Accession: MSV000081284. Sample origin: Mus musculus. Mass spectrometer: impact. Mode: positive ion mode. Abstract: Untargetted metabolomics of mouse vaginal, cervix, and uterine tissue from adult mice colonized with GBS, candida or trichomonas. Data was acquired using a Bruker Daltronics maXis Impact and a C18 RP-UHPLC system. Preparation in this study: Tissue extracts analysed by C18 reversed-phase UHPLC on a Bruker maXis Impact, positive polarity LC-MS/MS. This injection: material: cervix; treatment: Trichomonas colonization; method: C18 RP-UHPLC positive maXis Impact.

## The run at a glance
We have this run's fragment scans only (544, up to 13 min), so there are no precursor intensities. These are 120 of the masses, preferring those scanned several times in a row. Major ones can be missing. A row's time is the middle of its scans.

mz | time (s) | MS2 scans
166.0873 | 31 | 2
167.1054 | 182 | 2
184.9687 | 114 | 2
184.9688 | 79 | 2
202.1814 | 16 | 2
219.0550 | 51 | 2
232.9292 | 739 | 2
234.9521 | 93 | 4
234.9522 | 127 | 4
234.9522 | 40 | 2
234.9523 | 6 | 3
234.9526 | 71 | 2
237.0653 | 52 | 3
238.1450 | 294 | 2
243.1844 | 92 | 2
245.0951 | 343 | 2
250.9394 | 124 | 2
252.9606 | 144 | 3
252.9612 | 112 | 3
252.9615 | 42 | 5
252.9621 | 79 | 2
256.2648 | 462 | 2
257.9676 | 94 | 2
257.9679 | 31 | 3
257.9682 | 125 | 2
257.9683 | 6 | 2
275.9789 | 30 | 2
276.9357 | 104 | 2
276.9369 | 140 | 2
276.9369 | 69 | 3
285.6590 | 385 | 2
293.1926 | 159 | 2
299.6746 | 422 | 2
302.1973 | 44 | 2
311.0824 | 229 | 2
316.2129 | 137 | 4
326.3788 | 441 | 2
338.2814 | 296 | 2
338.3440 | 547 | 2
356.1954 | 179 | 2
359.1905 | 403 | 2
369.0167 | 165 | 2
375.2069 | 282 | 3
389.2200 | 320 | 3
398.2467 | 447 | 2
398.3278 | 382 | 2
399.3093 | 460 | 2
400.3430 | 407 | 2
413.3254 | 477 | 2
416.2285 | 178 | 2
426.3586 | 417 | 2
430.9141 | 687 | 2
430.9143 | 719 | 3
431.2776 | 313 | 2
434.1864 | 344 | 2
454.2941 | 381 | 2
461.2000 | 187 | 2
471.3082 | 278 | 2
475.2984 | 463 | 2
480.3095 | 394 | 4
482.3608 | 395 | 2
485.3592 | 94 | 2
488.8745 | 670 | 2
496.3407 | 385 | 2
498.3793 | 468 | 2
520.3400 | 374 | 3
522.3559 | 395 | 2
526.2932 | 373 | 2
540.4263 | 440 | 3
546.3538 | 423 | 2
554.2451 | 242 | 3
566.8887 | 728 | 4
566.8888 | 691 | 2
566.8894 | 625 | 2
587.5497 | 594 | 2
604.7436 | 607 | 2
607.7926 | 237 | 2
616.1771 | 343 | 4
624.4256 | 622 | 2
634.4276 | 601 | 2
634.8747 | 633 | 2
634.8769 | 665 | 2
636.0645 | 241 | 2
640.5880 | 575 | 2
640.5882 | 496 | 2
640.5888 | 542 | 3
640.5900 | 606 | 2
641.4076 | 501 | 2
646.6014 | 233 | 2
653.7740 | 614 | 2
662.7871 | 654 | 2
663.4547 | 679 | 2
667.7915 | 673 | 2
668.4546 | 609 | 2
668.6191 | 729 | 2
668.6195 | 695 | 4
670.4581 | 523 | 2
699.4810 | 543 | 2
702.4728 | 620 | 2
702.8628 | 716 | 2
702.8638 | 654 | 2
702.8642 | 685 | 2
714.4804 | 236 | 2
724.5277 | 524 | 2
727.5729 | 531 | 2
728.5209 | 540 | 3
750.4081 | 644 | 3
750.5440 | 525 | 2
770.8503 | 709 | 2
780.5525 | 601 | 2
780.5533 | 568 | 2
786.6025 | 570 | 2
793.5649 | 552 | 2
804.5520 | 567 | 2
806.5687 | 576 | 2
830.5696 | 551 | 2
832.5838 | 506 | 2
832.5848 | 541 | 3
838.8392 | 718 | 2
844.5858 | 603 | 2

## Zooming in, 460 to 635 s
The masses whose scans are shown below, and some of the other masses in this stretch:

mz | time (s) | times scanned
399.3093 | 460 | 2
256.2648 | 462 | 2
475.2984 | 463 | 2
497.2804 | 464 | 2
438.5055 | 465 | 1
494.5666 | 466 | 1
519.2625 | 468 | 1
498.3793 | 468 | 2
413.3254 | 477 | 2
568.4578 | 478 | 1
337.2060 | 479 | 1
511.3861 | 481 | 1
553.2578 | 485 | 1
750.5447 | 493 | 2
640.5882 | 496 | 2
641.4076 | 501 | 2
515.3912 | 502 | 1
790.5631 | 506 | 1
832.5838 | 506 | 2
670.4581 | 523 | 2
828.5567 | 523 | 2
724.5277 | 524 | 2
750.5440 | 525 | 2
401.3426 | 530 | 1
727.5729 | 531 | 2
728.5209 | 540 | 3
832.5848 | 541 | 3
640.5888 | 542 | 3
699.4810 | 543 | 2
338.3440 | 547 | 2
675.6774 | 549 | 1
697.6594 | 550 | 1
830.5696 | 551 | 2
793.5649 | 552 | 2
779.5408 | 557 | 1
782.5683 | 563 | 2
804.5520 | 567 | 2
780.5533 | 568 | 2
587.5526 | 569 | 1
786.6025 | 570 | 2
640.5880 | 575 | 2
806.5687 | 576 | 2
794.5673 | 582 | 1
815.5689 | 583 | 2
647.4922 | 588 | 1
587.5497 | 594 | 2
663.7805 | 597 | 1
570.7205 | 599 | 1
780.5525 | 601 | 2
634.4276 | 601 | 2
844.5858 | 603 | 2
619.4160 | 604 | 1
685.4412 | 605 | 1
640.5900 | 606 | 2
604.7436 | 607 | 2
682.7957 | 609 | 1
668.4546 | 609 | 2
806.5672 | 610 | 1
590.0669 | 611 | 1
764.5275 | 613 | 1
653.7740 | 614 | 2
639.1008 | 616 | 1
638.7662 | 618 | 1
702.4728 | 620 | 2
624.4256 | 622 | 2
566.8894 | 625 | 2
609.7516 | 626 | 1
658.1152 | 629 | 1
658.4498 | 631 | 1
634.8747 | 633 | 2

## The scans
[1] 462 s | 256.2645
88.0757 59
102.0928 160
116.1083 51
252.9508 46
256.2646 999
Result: Ion C16H34NO+, likely [M+H]+ of C16H33NO; structure open.
Peaks: 256.2646 C16H34NO+ (precursor) | 116.1083 C6H14NO+ | 102.0928 C5H12NO+ | 88.0757 C4H10NO+

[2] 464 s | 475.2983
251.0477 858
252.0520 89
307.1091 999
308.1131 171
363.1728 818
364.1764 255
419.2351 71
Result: Ion C28H44O4P+, likely [M+H]+ of C28H43O4P; structure open.
Peaks: 419.2351 C24H36O4P+ (loss of C4H8) | 363.1728 C20H28O4P+ | 307.1091 C16H20O4P+ | 251.0477 C12H12O4P+

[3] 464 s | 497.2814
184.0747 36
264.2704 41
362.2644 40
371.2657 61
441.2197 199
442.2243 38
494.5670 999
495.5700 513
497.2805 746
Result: Appears at about the same time as scan 2, and the two masses fit one molecule, C28H43O4P, as [M+H]+ there and [M+Na]+ here. Going by this scan only: Ion formula probably C24H41N4O5S+. A better scan would help confirm this. Some main peaks are unassigned, so the spectrum may be mixed.

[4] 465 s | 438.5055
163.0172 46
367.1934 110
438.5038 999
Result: Ion formula probably C30H64N+. A better scan would help confirm this.

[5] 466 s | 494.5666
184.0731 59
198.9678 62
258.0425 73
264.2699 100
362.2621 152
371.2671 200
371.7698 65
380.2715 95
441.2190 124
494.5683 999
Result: Ion formula probably C34H72N+.

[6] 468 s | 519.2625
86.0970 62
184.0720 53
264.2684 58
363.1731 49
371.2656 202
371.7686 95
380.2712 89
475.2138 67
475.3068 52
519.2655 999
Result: Elutes with scan 2, and together they fit one molecule, C28H43O4P, as [M+H]+ there and [M+2Na-H]+ here. From this scan alone: Ion formula probably C24H40N4NaO5S+. This ion alone may not settle the call.
Peaks: 519.2655 C24H40N4NaO5S+ (precursor) | 475.2138 C22H34N3NaO5S+• | 184.0720 C7H10N3O3+ | 86.0970 C5H12N+

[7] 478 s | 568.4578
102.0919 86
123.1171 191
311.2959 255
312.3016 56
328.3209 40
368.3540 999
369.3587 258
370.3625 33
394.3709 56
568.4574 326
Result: Ion C33H62NO6+, likely [M+H]+ of C33H61NO6; structure open.
Peaks: 568.4574 C33H62NO6+ (precursor) | 394.3709 C25H48NO2+ | 368.3540 C23H46NO2+ | 328.3209 C20H42NO2+ | 311.2959 C20H39O2+ | 123.1171 C9H15+ | 102.0919 C5H12NO+
Ranked candidates for C33H61NO6 [M+H]+: 0.22 CCCCCCCCCCCCCCCCCC(=O)OCCN1C(C)(C)CC(OC(=O)CCC(=O)O)CC1(C)C (in silico) | 0.78 other

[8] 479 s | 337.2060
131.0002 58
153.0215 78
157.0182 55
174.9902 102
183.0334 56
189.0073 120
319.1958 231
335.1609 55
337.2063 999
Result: Ion C19H30ClN2O+, likely [M+H]+ of C19H29ClN2O; structure open. A better scan would help confirm this.
Peaks: 337.2063 C19H30ClN2O+ (precursor) | 319.1958 C19H28ClN2+ (loss of H2O) | 183.0334 C8H8ClN2O+ | 157.0182 C6H6ClN2O+ | 153.0215 C7H6ClN2+ | 131.0002 C4H4ClN2O+
Ranked candidates for C19H29ClN2O [M+H]+: 0.37 CN1CCN(CC(c2cccc(Cl)c2)C2(O)CCCCC2)CC1 | 0.63 other

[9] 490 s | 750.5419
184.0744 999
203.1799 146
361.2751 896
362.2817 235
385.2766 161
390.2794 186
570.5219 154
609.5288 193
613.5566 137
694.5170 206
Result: The ion is C43H77NO7P+.
Peaks: 694.5170 C40H73NO6P+ (loss of C3H4O) | 613.5566 C41H73O3+ | 609.5288 C41H69O3+ | 385.2766 C25H37O3+ | 362.2817 C19H41NO3P+ | 361.2751 C23H37O3+ | 203.1799 C15H23+ | 184.0744 C5H15NO4P+

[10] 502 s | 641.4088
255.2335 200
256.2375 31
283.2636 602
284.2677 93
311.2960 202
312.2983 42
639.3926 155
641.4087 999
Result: Ion formula probably C36H58NaO8+. A better scan would help confirm this.
Peaks: 641.4087 C36H58NaO8+ (precursor) | 311.2960 C20H39O2+ | 283.2636 C18H35O2+ | 255.2335 C16H31O2+

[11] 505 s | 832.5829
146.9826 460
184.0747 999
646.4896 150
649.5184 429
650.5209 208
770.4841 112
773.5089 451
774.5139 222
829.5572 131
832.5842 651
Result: Ion formula probably C46H84NNaO8P+.
Peaks: 832.5842 C46H84NNaO8P+ (precursor) | 773.5089 C43H75NaO8P+ (loss of C3H9N) | 146.9826 C2H5NaO4P+

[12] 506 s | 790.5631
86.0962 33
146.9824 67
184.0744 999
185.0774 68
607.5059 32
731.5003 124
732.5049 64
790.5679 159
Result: Ion C42H81NO10P+, likely [M+H]+ of C42H80NO10P; structure open. A better scan would help confirm this.
Peaks: 790.5679 C42H81NO10P+ (precursor) | 184.0744 C5H15NO4P+

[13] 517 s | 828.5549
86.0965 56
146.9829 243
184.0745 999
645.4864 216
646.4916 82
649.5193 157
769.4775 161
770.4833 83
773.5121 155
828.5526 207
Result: Ion formula probably C46H80NNaO8P+.
Peaks: 828.5526 C46H80NNaO8P+ (precursor) | 769.4775 C43H71NaO8P+ (loss of C3H9N) | 146.9829 C2H5NaO4P+ | 86.0965 C5H12N+

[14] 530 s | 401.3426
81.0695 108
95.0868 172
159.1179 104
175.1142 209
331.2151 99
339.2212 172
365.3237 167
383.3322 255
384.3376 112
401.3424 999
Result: Neutral losses: H2O to 383.3322, 2 H2O to 365.3237. Low-mass fragments fit 159.1179 C12H15+, 95.0868 C7H11+.

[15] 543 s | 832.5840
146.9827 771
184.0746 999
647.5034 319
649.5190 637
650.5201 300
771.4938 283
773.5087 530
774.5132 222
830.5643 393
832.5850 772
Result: Ion formula probably C46H84NNaO8P+.
Peaks: 832.5850 C46H84NNaO8P+ (precursor) | 773.5087 C43H75NaO8P+ (loss of C3H9N) | 146.9827 C2H5NaO4P+

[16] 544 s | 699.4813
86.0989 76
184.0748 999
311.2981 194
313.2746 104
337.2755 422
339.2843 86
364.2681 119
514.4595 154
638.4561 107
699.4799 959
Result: Tentatively the lipid PC 30:4 (C38H68NO8P, [M+H]+). What was isolated is the M+1 isotope of that ion.

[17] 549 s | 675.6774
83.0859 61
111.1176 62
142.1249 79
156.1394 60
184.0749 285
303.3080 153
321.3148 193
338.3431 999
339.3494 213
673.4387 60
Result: Ion formula probably C44H87N2O2+.
Peaks: 338.3431 C22H44NO+ | 321.3148 C22H41O+ | 303.3080 C22H39+ | 156.1394 C9H18NO+ | 111.1176 C8H15+ | 83.0859 C6H11+

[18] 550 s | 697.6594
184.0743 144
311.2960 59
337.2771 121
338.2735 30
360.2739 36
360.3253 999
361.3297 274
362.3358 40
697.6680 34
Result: The ion is C44H86N2NaO2+. A better scan would help confirm this.
Peaks: 697.6680 C44H86N2NaO2+ (precursor) | 311.2960 C20H39O2+

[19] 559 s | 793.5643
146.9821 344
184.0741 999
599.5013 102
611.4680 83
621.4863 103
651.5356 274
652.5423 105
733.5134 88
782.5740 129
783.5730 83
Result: Ion formula probably C45H79NO8P+. What was isolated is the M+1 isotope of that ion.

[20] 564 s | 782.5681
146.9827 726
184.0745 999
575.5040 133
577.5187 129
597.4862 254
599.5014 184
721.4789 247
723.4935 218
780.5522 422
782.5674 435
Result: Ion formula probably C42H82NNaO8P+.
Peaks: 782.5674 C42H82NNaO8P+ (precursor) | 723.4935 C39H73NaO8P+ (loss of C3H9N) | 146.9827 C2H5NaO4P+

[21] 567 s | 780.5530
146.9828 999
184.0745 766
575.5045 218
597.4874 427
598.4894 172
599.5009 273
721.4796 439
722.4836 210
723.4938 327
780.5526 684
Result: Tentatively the lipid PC 34:2 (C42H80NO8P, [M+Na]+).
Peaks: 780.5526 C42H80NNaO8P+ (precursor) | 723.4938 C39H73NaO8P+ (loss of C3H7N) | 721.4796 C39H71NaO8P+ (loss of C3H9N) | 146.9828 C2H5NaO4P+

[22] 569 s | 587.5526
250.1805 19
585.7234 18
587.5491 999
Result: Reads as inorganic or metal-containing ion. A better scan would help confirm this.

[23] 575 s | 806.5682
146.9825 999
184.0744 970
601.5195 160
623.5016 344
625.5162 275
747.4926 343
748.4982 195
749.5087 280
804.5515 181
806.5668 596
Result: Ion formula probably C44H82NNaO8P+. Likely class: Glycerophospholipids.
Peaks: 806.5668 C44H82NNaO8P+ (precursor) | 749.5087 C41H75NaO8P+ (loss of C3H7N) | 748.4982 C40H72NNaO8P+ (loss of C4H10) | 747.4926 C41H73NaO8P+ (loss of C3H9N) | 146.9825 C2H5NaO4P+

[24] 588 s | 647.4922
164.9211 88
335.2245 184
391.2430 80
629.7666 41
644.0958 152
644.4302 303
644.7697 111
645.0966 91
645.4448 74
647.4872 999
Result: Ion formula probably C37H68NaO7+. A better scan would help confirm this.

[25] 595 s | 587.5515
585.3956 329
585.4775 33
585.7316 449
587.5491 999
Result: The ion is C36H72N2NaO2+. This ion alone may not settle the call.

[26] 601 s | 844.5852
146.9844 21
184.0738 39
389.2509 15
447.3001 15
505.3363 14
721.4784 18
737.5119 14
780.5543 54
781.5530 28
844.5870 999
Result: Ion formula probably C47H84NNaO8P+.
Peaks: 844.5870 C47H84NNaO8P+ (precursor) | 781.5530 C46H79NaO6P+ (loss of CH5NO2) | 721.4784 C39H71NaO8P+ | 146.9844 C4H4O4P+

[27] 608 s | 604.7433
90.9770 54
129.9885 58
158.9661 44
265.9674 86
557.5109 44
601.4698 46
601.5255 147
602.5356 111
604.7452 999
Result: Reads as inorganic or metal-containing ion.

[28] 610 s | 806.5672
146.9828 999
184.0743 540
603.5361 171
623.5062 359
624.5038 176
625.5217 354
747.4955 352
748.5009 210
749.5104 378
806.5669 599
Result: Ion formula probably C46H81NO8P+.
Peaks: 806.5669 C46H81NO8P+ (precursor) | 749.5104 C43H74O8P+ (loss of C3H7N) | 747.4955 C43H72O8P+ (loss of C3H9N) | 603.5361 C39H71O4+ | 184.0743 C5H15NO4P+

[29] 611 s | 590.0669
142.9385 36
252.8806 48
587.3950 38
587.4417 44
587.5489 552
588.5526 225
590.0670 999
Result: Reads as inorganic or metal-containing ion. A better scan would help confirm this.

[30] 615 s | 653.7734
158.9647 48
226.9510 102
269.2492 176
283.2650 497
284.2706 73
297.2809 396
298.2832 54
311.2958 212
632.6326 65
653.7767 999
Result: Reads as inorganic or metal-containing ion. A better scan would help confirm this.

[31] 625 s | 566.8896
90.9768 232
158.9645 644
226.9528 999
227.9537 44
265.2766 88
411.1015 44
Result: Reads as salt cluster ion.

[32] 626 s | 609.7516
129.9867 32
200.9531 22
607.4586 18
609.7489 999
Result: Reads as inorganic or metal-containing ion. A better scan would help confirm this.

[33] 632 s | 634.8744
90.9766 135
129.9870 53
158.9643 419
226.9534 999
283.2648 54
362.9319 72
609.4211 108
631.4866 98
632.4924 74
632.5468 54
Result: Reads as salt cluster ion.

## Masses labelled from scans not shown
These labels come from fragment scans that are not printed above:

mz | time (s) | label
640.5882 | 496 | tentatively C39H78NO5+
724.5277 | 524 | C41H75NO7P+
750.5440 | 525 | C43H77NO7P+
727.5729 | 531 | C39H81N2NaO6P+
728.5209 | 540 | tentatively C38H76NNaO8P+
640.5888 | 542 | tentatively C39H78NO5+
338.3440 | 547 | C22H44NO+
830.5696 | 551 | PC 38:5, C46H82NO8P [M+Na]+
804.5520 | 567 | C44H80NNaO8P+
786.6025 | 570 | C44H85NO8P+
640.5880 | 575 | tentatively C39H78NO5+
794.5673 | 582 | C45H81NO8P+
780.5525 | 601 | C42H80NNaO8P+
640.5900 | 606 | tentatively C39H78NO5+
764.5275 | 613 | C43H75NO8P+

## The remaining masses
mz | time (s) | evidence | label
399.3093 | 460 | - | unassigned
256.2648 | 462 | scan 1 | probably C16H33NO [M+H]+
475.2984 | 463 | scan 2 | probably C28H43O4P [M+H]+
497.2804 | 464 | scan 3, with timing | tentatively C24H41N4O5S+ (the spectrum may be mixed), though it may just be [M+Na]+ of the molecule that gives 475.2984 (C28H43O4P)
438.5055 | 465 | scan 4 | tentatively C30H64N+
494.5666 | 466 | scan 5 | tentatively C34H72N+
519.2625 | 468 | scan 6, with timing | tentatively C24H40N4NaO5S+, though it may just be [M+2Na-H]+ of the molecule that gives 475.2984 (C28H43O4P)
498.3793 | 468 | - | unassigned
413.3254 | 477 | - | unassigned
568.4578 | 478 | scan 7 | probably C33H61NO6 [M+H]+
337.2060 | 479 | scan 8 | probably C19H29ClN2O [M+H]+
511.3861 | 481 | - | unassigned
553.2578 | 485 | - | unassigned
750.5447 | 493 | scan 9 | C43H77NO7P+
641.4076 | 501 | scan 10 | tentatively C36H58NaO8+
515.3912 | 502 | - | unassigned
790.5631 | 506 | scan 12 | probably C42H80NO10P [M+H]+
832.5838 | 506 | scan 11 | tentatively C46H84NNaO8P+
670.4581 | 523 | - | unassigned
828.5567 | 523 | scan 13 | tentatively C46H80NNaO8P+
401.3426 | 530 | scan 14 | unassigned
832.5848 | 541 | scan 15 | tentatively C46H84NNaO8P+
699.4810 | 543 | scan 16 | perhaps an isotope peak of C38H69NO8P+
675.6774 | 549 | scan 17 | tentatively C44H87N2O2+
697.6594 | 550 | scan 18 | probably C44H86N2NaO2+
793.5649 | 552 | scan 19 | perhaps an isotope peak of C45H79NO8P+
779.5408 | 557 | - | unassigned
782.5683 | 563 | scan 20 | tentatively C42H82NNaO8P+
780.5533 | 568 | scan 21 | tentatively PC 34:2, C42H80NO8P [M+Na]+
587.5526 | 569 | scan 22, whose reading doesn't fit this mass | unassigned
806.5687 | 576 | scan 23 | tentatively C44H82NNaO8P+
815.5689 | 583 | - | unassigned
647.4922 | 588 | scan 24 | tentatively C37H68NaO7+
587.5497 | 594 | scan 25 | probably C36H72N2NaO2+
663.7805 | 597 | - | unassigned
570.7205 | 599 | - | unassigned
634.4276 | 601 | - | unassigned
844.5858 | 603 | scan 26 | tentatively C47H84NNaO8P+
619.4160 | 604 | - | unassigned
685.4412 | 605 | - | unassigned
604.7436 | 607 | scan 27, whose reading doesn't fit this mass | unassigned
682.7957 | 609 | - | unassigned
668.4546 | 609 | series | probably an ethoxylated polymer, in a series with steps of C2H4O
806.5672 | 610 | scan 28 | tentatively C46H81NO8P+
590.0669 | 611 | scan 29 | probably an inorganic or metal-containing ion
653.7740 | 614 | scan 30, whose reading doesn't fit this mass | probably an ethoxylated polymer, in a series with steps of C2H4O
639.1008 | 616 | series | probably an ethoxylated polymer, in a series with steps of C2H4O
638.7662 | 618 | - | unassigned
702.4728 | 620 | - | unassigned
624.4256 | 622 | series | probably an ethoxylated polymer, in a series with steps of C2H4O
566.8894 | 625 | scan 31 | probably a salt cluster ion
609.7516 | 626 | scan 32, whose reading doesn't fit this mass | probably an ethoxylated polymer, in a series with steps of C2H4O
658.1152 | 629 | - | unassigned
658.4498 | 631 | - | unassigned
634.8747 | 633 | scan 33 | probably a salt cluster ion